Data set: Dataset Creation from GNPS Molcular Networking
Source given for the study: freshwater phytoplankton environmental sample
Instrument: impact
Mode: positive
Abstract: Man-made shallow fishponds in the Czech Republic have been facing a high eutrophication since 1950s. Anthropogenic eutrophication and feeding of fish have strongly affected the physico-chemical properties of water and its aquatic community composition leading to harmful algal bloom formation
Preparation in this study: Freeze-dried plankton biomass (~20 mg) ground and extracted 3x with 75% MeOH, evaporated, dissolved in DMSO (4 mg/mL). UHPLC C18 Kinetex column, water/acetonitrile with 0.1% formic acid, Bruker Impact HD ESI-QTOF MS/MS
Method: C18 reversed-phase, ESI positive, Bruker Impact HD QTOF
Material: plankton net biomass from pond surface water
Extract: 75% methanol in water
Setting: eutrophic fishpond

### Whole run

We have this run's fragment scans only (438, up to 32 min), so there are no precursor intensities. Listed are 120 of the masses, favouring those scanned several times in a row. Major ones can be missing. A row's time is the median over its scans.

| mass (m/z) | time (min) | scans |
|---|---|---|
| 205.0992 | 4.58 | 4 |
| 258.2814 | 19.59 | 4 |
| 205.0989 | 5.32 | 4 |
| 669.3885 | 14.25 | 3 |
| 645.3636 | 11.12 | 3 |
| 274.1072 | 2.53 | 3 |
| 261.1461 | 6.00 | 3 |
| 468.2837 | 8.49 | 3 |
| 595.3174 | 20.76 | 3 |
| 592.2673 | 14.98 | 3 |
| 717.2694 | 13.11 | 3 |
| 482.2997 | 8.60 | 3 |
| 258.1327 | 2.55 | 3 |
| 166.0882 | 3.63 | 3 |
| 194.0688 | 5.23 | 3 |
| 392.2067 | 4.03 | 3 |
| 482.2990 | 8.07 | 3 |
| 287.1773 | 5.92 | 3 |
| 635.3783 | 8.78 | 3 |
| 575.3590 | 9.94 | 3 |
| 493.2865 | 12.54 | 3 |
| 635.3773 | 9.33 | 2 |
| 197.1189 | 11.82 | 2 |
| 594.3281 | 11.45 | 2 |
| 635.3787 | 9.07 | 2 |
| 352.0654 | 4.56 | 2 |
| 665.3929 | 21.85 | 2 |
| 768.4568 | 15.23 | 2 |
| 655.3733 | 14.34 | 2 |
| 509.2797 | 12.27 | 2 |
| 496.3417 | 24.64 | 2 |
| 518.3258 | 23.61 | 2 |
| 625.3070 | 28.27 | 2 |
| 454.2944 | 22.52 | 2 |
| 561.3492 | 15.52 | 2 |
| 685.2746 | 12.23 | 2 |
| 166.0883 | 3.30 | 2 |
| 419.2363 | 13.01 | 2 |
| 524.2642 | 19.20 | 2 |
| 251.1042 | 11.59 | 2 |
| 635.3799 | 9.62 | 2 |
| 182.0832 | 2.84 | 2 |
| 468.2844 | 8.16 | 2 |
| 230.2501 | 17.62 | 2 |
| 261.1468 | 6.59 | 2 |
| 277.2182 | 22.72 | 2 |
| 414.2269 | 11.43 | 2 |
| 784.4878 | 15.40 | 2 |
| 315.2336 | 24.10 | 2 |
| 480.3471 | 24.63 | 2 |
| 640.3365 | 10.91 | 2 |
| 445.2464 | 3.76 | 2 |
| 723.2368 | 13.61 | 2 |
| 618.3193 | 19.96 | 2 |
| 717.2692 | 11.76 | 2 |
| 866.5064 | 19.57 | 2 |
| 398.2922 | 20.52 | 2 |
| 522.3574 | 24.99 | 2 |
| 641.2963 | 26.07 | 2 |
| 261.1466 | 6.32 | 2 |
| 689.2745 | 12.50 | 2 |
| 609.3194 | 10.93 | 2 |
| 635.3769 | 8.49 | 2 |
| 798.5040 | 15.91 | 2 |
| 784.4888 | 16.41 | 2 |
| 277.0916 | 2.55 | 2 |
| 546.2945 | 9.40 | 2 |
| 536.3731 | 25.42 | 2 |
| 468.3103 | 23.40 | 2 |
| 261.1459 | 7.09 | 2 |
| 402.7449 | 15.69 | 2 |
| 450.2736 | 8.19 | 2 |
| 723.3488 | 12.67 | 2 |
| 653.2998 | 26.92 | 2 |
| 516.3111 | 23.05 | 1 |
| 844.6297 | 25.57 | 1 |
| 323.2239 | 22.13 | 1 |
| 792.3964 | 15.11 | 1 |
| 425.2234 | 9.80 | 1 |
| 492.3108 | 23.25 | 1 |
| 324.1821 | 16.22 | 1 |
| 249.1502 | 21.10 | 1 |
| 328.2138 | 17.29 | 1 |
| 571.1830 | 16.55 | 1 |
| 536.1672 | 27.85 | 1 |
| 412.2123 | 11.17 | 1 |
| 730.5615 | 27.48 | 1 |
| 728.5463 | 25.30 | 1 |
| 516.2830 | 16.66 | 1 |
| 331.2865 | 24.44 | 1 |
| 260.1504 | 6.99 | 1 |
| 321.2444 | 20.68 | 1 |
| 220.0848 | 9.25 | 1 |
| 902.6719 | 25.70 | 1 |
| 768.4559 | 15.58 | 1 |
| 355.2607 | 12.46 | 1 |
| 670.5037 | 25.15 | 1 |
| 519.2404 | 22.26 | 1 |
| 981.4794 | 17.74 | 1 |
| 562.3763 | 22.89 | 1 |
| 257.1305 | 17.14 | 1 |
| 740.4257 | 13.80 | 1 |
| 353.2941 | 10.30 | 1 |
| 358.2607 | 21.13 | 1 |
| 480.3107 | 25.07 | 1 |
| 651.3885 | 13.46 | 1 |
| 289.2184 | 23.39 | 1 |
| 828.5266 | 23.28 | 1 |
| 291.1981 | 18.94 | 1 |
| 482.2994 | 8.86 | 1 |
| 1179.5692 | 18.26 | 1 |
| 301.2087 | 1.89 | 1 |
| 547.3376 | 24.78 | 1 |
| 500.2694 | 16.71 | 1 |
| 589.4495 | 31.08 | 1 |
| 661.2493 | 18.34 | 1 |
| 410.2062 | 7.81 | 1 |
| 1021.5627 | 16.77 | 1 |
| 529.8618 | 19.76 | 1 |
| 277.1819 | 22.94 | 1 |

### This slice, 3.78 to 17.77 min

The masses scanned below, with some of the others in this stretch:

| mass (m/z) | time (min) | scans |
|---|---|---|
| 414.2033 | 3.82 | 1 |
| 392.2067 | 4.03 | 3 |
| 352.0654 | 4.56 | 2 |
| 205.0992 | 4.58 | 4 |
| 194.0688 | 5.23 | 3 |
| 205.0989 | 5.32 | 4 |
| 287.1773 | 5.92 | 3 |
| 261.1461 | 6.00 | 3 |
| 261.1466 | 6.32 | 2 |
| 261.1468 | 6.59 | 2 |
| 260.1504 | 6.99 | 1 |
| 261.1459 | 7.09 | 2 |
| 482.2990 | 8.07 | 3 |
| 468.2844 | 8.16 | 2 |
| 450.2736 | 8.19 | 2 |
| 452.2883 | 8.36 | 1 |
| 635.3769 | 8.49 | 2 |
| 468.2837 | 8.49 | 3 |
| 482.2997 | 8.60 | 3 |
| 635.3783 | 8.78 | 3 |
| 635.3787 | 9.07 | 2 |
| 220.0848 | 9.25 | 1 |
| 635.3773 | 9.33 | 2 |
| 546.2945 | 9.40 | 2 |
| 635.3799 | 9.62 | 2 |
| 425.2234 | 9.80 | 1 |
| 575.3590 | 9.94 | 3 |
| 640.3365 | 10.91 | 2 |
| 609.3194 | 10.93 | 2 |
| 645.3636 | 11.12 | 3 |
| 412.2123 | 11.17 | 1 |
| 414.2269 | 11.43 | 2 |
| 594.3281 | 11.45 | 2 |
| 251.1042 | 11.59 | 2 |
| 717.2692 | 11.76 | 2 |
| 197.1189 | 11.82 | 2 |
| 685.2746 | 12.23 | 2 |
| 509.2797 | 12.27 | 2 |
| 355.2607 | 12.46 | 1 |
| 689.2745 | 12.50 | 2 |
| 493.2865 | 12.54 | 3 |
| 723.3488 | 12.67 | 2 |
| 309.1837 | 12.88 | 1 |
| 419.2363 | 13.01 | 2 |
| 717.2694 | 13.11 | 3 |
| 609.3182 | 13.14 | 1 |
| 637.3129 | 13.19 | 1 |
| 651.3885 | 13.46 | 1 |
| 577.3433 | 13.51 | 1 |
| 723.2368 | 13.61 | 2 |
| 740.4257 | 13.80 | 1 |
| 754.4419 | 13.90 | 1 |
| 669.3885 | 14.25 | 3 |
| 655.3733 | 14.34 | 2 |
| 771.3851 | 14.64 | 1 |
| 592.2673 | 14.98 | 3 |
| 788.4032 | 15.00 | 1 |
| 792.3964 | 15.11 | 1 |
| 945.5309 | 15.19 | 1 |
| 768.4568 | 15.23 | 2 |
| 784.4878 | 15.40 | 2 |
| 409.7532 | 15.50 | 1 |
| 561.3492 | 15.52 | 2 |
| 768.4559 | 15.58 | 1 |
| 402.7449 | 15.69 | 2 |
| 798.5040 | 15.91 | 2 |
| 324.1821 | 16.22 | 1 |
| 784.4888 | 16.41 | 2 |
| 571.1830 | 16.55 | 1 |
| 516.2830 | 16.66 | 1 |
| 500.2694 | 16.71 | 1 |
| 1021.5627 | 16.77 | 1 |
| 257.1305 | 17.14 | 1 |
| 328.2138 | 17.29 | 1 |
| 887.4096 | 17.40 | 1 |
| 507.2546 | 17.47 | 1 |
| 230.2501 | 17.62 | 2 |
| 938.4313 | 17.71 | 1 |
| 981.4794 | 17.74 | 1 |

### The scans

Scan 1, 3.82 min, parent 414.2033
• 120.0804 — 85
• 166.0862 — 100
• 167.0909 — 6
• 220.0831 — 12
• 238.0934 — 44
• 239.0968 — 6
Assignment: Likely formula C22H27N3O5 ([M+H]+, ion C22H28N3O5+). (p = 0.76).
Peak formulas, by exact mass:
m/z 120.0804 C8H10N+
m/z 166.0862 C9H12NO2+
m/z 220.0831 C11H12N2O3+•
m/z 238.0934 C11H14N2O4+•
Ranked candidates for C22H27N3O5 [M+H]+:
Phe-Thr-Phe, CC(O)C(NC(=O)C(N)Cc1ccccc1)C(=O)NC(Cc1ccccc1)C(=O)O (38%)
Thr-Phe-Phe, CC(O)C(N)C(=O)NC(Cc1ccccc1)C(=O)NC(Cc1ccccc1)C(=O)O (13%)
NC(CCO)C(=O)NC(Cc1ccccc1)C(=O)NC(Cc1ccccc1)C(=O)O (in silico) (4%)
not listed (45%)

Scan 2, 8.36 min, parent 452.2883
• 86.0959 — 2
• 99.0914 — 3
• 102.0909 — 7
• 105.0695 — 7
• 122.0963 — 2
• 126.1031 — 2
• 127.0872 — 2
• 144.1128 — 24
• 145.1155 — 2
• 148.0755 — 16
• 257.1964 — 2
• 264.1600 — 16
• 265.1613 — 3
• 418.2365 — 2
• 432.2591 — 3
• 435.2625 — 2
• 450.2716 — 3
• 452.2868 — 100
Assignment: [M+H]+ of C22H37N5O5; a weak lead is Nostosin B, CCC(C)C(NC(=O)C(O)CCc1ccc(O)cc1)C(=O)NC(CO)CCCN=C(N)N or something close to it. (p = 0.51). Class: Phenols.
Peak formulas, by exact mass:
m/z 86.0959 C5H12N+
m/z 99.0914 C5H11N2+
m/z 102.0909 C5H12NO+
m/z 105.0695 C8H9+
m/z 122.0963 C8H12N+
m/z 126.1031 C6H12N3+
m/z 127.0872 C6H11N2O+
m/z 144.1128 C6H14N3O+
m/z 148.0755 C9H10NO+
m/z 257.1964 C12H25N4O2+
m/z 264.1600 C15H22NO3+
m/z 435.2625 C22H35N4O5+
m/z 452.2868 C22H38N5O5+ precursor
Ranked candidates for C22H37N5O5 [M+H]+:
Nostosin B, CCC(C)C(NC(=O)C(O)CCc1ccc(O)cc1)C(=O)NC(CO)CCCN=C(N)N (38%)
not listed (62%)

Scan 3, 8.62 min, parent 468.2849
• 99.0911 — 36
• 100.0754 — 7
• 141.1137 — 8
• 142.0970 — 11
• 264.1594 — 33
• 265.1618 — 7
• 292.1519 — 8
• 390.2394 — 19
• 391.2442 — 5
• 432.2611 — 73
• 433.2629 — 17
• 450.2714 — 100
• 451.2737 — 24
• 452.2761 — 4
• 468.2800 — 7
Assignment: Tentative composition C22H38N5O6+. (p = 0.66).
Peak formulas, by exact mass:
m/z 99.0911 C5H11N2+
m/z 100.0754 C5H10NO+
m/z 141.1137 C6H13N4+
m/z 142.0970 C6H12N3O+
m/z 264.1594 C15H22NO3+
m/z 390.2394 C21H32N3O4+
m/z 432.2611 C22H34N5O4+
m/z 450.2714 C22H36N5O5+
m/z 468.2800 C22H38N5O6+ precursor

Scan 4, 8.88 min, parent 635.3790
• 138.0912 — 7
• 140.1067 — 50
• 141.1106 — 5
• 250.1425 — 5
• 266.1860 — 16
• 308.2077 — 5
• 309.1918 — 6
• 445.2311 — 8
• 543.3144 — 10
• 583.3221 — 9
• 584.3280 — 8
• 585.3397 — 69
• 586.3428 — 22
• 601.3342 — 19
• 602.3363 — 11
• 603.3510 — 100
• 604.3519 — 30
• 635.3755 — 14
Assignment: Tentative composition C31H51N6O8+. (p = 0.65).
Peak formulas, by exact mass:
m/z 138.0912 C8H12NO+
m/z 140.1067 C8H14NO+
m/z 250.1425 C14H20NO3+
m/z 266.1860 C14H24N3O2+
m/z 583.3221 C30H43N6O6+
m/z 585.3397 C30H45N6O6+
m/z 601.3342 C30H45N6O7+
m/z 603.3510 C30H47N6O7+
m/z 635.3755 C31H51N6O8+ precursor

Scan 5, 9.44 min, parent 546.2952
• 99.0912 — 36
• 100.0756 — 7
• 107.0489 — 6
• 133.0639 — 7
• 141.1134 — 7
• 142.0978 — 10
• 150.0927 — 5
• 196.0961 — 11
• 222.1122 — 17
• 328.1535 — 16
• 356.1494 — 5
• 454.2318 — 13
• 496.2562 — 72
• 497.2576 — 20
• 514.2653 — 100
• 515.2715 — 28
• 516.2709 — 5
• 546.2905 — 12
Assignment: Neutral losses: CH4O to 514.2653. Fragments with one fitting formula: 99.0912 C5H11N2+. No formula scored well. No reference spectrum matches.

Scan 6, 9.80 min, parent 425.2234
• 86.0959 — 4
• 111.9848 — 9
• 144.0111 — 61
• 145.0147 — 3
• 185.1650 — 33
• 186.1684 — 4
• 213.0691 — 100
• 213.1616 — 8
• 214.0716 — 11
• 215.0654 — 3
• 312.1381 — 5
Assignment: Tentative composition C20H33N4O4S+. (p = 0.52).
Peak formulas, by exact mass:
m/z 86.0959 C5H12N+
m/z 111.9848 C4H2NOS+
m/z 144.0111 C5H6NO2S+
m/z 185.1650 C10H21N2O+
m/z 312.1381 C14H22N3O3S+
Ranked candidates for C20H32N4O4S [M+H]+:
CCC(C)C(N)C(=O)NC(C(=O)N1CCCC1c1nc(C(=O)OC)cs1)C(C)C (15%)
not listed (85%)

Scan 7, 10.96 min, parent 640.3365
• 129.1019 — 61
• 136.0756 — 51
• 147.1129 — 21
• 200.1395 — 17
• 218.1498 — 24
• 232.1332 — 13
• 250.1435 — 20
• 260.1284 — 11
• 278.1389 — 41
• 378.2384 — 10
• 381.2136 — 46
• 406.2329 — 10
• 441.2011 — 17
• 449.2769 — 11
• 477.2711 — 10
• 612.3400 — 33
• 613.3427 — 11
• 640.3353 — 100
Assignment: Likely formula C33H45N5O8 ([M+H]+, ion C33H46N5O8+). (p = 1.00).
Peak formulas, by exact mass:
m/z 129.1019 C6H13N2O+
m/z 136.0756 C8H10NO+
m/z 147.1129 C6H15N2O2+
m/z 200.1395 C9H18N3O2+
m/z 218.1498 C9H20N3O3+
m/z 232.1332 C14H18NO2+
m/z 250.1435 C14H20NO3+
m/z 260.1284 C15H18NO3+
m/z 378.2384 C20H32N3O4+
m/z 381.2136 C18H29N4O5+
m/z 406.2329 C21H32N3O5+
m/z 441.2011 C24H29N2O6+
m/z 612.3400 C32H46N5O7+
m/z 640.3353 C33H46N5O8+ precursor
Ranked candidates for C33H45N5O8 [M+H]+:
CC(C)CC1OC(=O)C(CCCCN)NC(=O)C(C)NC(=O)C(Cc2ccc(O)cc2)NC(=O)C(Cc2ccc(O)cc2)NC1=O (in silico) (23%)
not listed (77%)

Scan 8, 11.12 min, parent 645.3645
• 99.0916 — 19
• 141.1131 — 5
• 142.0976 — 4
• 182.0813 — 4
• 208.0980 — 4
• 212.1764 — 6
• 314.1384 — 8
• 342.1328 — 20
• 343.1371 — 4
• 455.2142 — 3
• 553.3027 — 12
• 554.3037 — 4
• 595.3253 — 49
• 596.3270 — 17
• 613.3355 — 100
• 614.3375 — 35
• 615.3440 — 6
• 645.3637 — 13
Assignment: Neutral losses: CH4O to 613.3355. Fragments with one fitting formula: 99.0916 C5H11N2+. No formula scored well. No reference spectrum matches.

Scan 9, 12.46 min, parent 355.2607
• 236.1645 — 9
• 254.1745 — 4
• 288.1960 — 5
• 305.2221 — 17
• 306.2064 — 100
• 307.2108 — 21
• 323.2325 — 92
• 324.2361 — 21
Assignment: Likely formula C19H34N2O4 ([M+H]+, ion C19H35N2O4+). (p = 0.77).
Peak formulas, by exact mass:
m/z 236.1645 C14H22NO2+
m/z 254.1745 C14H24NO3+
m/z 288.1960 C18H26NO2+
m/z 305.2221 C18H29N2O2+
m/z 306.2064 C18H28NO3+
m/z 323.2325 C18H31N2O3+

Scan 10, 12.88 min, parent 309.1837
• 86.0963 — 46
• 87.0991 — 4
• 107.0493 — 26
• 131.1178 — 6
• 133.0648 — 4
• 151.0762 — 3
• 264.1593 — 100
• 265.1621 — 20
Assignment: Likely formula C16H24N2O4 ([M+H]+, ion C16H25N2O4+). (p = 0.81).
Peak formulas, by exact mass:
m/z 86.0963 C5H12N+
m/z 107.0493 C7H7O+
m/z 131.1178 C6H15N2O+
m/z 264.1593 C15H22NO3+

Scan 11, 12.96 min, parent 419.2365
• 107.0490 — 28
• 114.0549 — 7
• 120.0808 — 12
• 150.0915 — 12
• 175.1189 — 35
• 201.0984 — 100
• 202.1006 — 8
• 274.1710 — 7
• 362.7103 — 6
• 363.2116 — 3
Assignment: Fragments with one fitting formula: 120.0808 C8H10N+, 114.0549 C5H8NO2+. No formula scored well. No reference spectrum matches.

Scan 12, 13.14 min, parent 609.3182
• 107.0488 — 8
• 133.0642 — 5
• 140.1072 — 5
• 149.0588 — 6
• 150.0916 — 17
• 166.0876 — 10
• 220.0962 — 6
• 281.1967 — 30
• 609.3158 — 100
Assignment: Fragments with one fitting formula: 150.0916 C9H12NO+, 140.1072 C8H14NO+. No formula scored well. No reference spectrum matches.

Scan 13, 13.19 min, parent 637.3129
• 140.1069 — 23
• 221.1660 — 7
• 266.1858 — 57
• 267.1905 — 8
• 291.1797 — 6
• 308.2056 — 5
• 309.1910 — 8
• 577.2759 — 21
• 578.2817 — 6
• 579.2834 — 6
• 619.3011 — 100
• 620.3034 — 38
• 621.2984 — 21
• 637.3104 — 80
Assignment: Neutral losses: H2O to 619.3011. Tentative formulas, best first: C33H46N2NaO9+, score 0.54. Top candidate: [M+Na]+ of C33H46N2O9. Assuming C33H46N2NaO9+: peaks explained: 619.3011 C33H44N2NaO8+, 577.2759 C32H42NaO8+, 309.1910 C14H29O7+, 308.2056 C14H30NO6+, 291.1797 C14H27O6+, 266.1858 C17H25NNa+, 221.1660 C13H21N2O+, 140.1069 C8H14NO+. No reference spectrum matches.

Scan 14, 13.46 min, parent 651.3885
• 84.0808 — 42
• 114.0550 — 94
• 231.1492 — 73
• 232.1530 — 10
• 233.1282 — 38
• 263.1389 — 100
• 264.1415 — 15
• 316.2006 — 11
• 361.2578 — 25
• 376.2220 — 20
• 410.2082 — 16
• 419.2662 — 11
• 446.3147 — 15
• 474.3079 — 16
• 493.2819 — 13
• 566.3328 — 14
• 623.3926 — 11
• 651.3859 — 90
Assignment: Neutral losses: CO to 623.3926. Fragments with one fitting formula: 114.0550 C5H8NO2+, 84.0808 C5H10N+. No formula scored well. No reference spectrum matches.

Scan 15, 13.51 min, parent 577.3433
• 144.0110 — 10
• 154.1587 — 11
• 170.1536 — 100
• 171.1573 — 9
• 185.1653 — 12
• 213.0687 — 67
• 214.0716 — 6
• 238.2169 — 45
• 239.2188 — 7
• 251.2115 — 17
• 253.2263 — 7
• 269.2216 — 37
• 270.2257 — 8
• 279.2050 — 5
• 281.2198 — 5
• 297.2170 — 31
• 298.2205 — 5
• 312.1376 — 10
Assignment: Tentative composition C30H49N4O5S+. (p = 0.63).
Peak formulas, by exact mass:
m/z 144.0110 C5H6NO2S+
m/z 154.1587 C10H20N+
m/z 170.1536 C10H20NO+
m/z 185.1653 C10H21N2O+
m/z 238.2169 C15H28NO+
m/z 251.2115 C15H27N2O+
m/z 253.2263 C15H29N2O+
m/z 269.2216 C15H29N2O2+
m/z 279.2050 C16H27N2O2+
m/z 281.2198 C11H29N4O4+
m/z 297.2170 C16H29N2O3+

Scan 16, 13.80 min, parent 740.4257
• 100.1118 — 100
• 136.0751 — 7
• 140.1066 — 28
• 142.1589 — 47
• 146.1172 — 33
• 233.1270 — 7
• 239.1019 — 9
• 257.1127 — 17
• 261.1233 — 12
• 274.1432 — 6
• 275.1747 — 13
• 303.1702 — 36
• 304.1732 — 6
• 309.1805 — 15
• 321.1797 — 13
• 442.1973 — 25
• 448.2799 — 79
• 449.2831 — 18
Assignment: Likely formula C39H57N5O9 ([M+H]+, ion C39H58N5O9+). (p = 0.90).
Peak formulas, by exact mass:
m/z 100.1118 C6H14N+
m/z 136.0751 C8H10NO+
m/z 140.1066 C8H14NO+
m/z 142.1589 C9H20N+
m/z 146.1172 C7H16NO2+
m/z 233.1270 C13H17N2O2+
m/z 239.1019 C11H15N2O4+
m/z 257.1127 C11H17N2O5+
m/z 261.1233 C14H17N2O3+
m/z 274.1432 C16H20NO3+
m/z 275.1747 C16H23N2O2+
m/z 303.1702 C17H23N2O3+
m/z 309.1805 C16H25N2O4+
m/z 321.1797 C17H25N2O4+
m/z 442.1973 C23H28N3O6+
m/z 448.2799 C24H38N3O5+
Ranked candidates for C39H57N5O9 [M+H]+:
CCCCCC(N)C(O)C(=O)NC(Cc1ccc(O)cc1)C(=O)N(C)C(CC(C)C)C(=O)N1CCCC1C(=O)NC(Cc1ccc(O)cc1)C(=O)OC (in silico) (10%)
not listed (90%)

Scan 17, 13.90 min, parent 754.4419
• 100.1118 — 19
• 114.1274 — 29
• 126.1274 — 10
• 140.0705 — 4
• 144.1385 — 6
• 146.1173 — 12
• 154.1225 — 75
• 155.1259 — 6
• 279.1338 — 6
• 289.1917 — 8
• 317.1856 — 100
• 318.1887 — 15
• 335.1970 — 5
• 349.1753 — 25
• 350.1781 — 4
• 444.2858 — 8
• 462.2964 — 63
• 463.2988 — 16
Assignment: Fragments with one fitting formula: 144.1385 C8H18NO+, 126.1274 C8H16N+, 114.1274 C7H16N+, 100.1118 C6H14N+. No formula scored well. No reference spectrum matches.

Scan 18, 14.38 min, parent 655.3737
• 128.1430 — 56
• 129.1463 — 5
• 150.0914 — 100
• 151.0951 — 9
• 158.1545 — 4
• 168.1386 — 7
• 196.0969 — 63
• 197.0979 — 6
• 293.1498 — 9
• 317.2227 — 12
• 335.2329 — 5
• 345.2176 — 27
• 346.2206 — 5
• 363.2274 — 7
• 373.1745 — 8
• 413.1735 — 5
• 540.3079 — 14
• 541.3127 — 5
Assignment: Likely formula C35H50N4O8 ([M+H]+, ion C35H51N4O8+). (p = 0.98).
Peak formulas, by exact mass:
m/z 128.1430 C8H18N+
m/z 150.0914 C9H12NO+
m/z 158.1545 C9H20NO+
m/z 168.1386 C10H18NO+
m/z 196.0969 C10H14NO3+
m/z 293.1498 C15H21N2O4+
m/z 317.2227 C19H29N2O2+
m/z 335.2329 C19H31N2O3+
m/z 345.2176 C20H29N2O3+
m/z 363.2274 C20H31N2O4+
m/z 373.1745 C20H25N2O5+
m/z 540.3079 C30H42N3O6+

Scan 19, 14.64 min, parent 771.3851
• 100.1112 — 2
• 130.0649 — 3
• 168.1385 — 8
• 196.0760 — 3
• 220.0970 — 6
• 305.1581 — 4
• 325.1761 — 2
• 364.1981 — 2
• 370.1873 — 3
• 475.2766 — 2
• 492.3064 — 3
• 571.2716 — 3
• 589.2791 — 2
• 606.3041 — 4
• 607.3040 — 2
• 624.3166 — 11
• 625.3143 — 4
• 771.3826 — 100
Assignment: Fragments with one fitting formula: 168.1385 C10H18NO+, 130.0649 C9H8N+, 100.1112 C6H14N+. No formula scored well. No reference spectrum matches.

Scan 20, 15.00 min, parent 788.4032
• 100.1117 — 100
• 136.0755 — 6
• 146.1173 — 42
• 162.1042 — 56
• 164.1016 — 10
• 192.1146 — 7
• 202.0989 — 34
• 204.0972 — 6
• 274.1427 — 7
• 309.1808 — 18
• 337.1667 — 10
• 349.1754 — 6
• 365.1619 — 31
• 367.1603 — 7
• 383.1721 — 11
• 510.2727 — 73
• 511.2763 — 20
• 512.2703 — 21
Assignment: Likely formula C40H58ClN5O9 ([M+H]+, ion C40H59ClN5O9+). (p = 0.92).
Peak formulas, by exact mass:
m/z 100.1117 C6H14N+
m/z 136.0755 C8H10NO+
m/z 146.1173 C7H16NO2+
m/z 162.1042 C8H17ClN+
m/z 164.1016 C5H14N3O3+
m/z 192.1146 C9H19ClNO+
m/z 202.0989 C10H17ClNO+
m/z 204.0972 C7H14N3O4+
Ranked candidates for C40H58ClN5O9 [M+H]+:
Microginin KR787, CC(C)CC(C(=O)N1CCCC1C(=O)NC(Cc1ccc(O)cc1)C(=O)O)N(C)C(=O)C(Cc1ccc(O)cc1)NC(=O)C(O)C(N)CCCCCCCCl (13%)
Microginin GH787, CCC(C)C(C(=O)N1CCCC1C(=O)NC(Cc1ccc(O)cc1)C(=O)O)N(C)C(=O)C(Cc1ccc(O)cc1)NC(=O)C(O)C(N)CCCCCCCCl (10%)
not listed (77%)

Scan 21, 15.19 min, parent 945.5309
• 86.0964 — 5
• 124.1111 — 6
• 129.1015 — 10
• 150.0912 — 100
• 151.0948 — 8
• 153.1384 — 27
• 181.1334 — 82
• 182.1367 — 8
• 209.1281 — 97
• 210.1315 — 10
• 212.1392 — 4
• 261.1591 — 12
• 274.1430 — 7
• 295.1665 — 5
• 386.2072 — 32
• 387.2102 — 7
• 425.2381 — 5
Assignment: Ion formula C46H73N8O13+; adduct and structure open. (p = 0.92).
Peak formulas, by exact mass:
m/z 86.0964 C5H12N+
m/z 124.1111 C8H14N+
m/z 129.1015 C6H13N2O+
m/z 150.0912 C9H12NO+
m/z 153.1384 C9H17N2+
m/z 181.1334 C10H17N2O+
m/z 209.1281 C11H17N2O2+
m/z 212.1392 C10H18N3O2+
m/z 261.1591 C15H21N2O2+
m/z 274.1430 C16H20NO3+

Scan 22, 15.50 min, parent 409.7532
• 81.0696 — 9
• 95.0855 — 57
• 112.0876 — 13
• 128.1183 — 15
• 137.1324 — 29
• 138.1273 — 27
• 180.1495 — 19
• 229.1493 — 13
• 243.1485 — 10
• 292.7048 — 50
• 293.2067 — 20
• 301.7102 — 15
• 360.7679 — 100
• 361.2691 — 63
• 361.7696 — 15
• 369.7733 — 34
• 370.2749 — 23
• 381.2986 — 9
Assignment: Fragments with one fitting formula: 138.1273 C9H16N+, 137.1324 C10H17+, 95.0855 C7H11+, 81.0696 C6H9+. No formula scored well. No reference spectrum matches.

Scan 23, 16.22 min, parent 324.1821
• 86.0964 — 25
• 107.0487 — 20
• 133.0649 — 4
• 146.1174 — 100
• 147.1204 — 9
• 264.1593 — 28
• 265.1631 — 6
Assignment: Likely formula C17H25NO5 ([M+H]+, ion C17H26NO5+). (p = 0.95).
Peak formulas, by exact mass:
m/z 86.0964 C5H12N+
m/z 107.0487 C7H7O+
m/z 146.1174 C7H16NO2+
m/z 264.1593 C15H22NO3+
Ranked candidates for C17H25NO5 [M+H]+:
COC(=O)C(CC(C)C)NC(=O)C(O)CCc1ccc(O)cc1 (in silico) (14%)
not listed (86%)

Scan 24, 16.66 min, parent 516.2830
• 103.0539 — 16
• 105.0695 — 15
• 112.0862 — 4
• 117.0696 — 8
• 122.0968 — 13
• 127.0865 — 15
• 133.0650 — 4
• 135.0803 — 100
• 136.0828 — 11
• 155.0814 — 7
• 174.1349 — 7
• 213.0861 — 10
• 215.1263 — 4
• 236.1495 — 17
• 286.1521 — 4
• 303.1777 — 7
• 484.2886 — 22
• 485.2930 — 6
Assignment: Fragments with one fitting formula: 122.0968 C8H12N+, 117.0696 C9H9+, 105.0695 C8H9+, 103.0539 C8H7+. No formula scored well. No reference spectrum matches.

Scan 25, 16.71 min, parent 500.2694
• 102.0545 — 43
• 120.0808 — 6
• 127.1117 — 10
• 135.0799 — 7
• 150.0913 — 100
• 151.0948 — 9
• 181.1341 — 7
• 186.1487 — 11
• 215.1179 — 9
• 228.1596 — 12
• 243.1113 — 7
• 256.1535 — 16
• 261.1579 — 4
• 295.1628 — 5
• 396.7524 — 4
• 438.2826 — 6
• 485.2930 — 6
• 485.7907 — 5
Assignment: Fragments with one fitting formula: 120.0808 C8H10N+, 102.0545 C4H8NO2+. No formula scored well. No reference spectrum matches.

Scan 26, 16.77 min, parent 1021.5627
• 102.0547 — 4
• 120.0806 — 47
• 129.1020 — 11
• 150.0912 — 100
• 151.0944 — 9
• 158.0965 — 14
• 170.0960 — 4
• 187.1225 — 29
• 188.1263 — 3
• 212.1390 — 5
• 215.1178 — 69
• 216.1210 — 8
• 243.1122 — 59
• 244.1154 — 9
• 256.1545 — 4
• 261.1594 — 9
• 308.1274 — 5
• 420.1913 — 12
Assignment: Fragments with one fitting formula: 158.0965 C11H12N+, 120.0806 C8H10N+. No formula scored well. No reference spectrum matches.

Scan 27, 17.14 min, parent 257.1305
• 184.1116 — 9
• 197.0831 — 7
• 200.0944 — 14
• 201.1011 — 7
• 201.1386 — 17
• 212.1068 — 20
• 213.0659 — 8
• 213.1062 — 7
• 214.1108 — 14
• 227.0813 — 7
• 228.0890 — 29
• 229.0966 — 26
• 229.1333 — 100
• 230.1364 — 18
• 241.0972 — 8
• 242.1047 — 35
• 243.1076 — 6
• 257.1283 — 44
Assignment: Ion formula C15H17N2O2+; adduct and structure open. (p = 1.00).
Peak formulas, by exact mass:
m/z 184.1116 C13H14N+
m/z 200.0944 C12H12N2O+•
m/z 201.1011 C12H13N2O+
m/z 201.1386 C13H17N2+
m/z 212.1068 C14H14NO+
m/z 213.0659 C12H9N2O2+
m/z 214.1108 C13H14N2O+•
m/z 227.0813 C13H11N2O2+
m/z 228.0890 C13H12N2O2+•
m/z 229.0966 C13H13N2O2+
m/z 229.1333 C14H17N2O+
m/z 241.0972 C14H13N2O2+
m/z 242.1047 C14H14N2O2+•
m/z 257.1283 C15H17N2O2+ precursor

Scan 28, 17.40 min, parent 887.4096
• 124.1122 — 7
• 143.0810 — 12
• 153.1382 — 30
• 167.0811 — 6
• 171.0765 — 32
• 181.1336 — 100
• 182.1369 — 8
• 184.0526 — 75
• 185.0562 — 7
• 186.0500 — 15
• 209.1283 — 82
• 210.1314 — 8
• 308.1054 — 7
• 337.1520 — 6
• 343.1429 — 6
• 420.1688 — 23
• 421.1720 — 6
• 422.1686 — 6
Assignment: Fragments with one fitting formula: 153.1382 C9H17N2+, 143.0810 C6H11N2O2+, 124.1122 C8H14N+. No formula scored well. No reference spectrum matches.

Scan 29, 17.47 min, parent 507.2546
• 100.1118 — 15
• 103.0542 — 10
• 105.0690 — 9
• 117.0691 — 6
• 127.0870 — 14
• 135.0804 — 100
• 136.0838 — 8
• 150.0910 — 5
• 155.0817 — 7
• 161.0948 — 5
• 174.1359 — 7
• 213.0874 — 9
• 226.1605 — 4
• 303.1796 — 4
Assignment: Fragments with one fitting formula: 127.0870 C6H11N2O+, 117.0691 C9H9+, 103.0542 C8H7+, 100.1118 C6H14N+. Tentative formulas, best first: C26H39N2O6S+, score 0.16. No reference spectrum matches.

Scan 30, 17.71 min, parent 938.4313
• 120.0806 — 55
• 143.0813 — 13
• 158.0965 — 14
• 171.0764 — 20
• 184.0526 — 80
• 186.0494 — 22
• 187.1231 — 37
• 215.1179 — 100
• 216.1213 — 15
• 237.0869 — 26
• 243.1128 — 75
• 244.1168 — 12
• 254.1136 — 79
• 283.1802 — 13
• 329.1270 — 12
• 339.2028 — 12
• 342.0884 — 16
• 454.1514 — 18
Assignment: Fragments with one fitting formula: 158.0965 C11H12N+, 120.0806 C8H10N+. No formula scored well. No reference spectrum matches.

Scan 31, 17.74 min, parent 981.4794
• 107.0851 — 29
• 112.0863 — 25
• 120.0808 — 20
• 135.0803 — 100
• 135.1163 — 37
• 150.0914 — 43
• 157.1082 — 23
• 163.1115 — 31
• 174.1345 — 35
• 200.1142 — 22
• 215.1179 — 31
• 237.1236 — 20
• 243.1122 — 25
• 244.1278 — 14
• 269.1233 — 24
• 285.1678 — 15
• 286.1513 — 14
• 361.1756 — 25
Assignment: Fragments with one fitting formula: 135.1163 C10H15+, 120.0808 C8H10N+, 112.0863 C5H10N3+, 107.0851 C8H11+. No formula scored well. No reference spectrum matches.

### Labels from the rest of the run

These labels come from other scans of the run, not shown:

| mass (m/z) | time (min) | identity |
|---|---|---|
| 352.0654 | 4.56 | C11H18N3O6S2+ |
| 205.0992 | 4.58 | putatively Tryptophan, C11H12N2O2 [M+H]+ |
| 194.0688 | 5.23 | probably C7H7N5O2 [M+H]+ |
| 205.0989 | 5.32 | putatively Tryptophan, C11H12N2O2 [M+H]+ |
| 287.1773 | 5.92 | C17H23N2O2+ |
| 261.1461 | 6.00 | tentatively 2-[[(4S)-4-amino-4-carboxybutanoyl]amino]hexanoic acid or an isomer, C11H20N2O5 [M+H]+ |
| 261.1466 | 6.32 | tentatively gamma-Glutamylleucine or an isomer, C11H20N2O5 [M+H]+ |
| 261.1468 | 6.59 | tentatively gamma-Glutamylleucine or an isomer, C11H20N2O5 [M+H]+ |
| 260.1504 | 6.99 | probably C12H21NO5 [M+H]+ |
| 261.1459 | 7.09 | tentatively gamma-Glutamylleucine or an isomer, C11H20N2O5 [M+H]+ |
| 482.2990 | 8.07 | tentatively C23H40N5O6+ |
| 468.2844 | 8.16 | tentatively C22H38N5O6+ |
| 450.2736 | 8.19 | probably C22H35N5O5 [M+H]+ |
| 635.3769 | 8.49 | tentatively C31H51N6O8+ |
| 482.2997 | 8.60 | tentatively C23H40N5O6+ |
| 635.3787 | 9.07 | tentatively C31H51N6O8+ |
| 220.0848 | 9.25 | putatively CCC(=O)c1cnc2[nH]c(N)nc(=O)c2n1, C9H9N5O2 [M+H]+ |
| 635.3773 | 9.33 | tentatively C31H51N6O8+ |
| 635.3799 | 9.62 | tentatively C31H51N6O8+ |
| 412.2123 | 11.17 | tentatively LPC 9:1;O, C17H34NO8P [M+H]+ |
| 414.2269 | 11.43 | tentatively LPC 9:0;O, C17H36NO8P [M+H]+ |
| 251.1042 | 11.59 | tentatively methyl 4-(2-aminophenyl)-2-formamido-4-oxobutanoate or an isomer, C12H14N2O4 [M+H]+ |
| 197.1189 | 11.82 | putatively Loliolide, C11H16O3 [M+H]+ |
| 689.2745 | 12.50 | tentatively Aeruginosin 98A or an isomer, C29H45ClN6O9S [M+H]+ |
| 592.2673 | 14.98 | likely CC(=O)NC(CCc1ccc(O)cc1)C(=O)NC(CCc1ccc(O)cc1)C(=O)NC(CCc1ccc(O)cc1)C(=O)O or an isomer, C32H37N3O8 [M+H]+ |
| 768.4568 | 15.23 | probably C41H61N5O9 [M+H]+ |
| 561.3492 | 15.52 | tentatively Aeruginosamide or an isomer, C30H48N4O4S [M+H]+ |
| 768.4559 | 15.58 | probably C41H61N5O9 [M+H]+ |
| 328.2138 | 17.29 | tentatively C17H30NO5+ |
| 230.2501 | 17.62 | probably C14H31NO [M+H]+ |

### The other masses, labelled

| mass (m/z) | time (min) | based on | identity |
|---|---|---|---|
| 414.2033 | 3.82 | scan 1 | probably C22H27N3O5 [M+H]+ |
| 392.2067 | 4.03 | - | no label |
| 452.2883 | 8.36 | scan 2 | tentatively Nostosin B or an isomer, C22H37N5O5 [M+H]+ |
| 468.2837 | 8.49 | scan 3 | tentatively C22H38N5O6+ |
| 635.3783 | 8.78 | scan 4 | tentatively C31H51N6O8+ |
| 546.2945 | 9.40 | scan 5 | no label |
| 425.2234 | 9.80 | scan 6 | tentatively C20H33N4O4S+ |
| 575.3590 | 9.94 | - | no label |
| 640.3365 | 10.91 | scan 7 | probably C33H45N5O8 [M+H]+ |
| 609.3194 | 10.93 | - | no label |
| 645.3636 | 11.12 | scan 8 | no label |
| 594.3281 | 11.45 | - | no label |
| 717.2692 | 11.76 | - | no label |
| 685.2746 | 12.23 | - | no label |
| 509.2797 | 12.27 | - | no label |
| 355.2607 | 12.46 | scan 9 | probably C19H34N2O4 [M+H]+ |
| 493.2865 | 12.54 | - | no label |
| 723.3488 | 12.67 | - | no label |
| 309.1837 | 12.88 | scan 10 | probably C16H24N2O4 [M+H]+ |
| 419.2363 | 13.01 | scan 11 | no label |
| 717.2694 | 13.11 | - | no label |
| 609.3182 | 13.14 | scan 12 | no label |
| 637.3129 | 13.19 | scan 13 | no label |
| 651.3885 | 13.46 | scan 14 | no label |
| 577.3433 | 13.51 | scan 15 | tentatively C30H49N4O5S+ |
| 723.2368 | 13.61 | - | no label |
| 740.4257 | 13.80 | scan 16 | probably C39H57N5O9 [M+H]+ |
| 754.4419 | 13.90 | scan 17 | no label |
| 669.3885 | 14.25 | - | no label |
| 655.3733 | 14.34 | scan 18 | probably C35H50N4O8 [M+H]+ |
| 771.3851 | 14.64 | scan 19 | no label |
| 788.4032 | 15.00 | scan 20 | probably C40H58ClN5O9 [M+H]+ |
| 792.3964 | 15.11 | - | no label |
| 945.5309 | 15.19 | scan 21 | C46H73N8O13+ |
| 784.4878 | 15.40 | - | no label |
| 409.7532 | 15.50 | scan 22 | no label |
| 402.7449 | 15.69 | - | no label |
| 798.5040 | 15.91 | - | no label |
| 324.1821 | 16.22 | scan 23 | probably C17H25NO5 [M+H]+ |
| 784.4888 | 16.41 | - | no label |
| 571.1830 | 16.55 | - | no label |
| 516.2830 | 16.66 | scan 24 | no label |
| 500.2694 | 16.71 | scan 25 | no label |
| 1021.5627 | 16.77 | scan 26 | no label |
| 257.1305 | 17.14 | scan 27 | C15H17N2O2+ |
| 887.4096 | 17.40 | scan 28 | no label |
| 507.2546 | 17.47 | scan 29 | no label |
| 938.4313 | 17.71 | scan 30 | no label |
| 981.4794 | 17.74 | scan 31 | no label |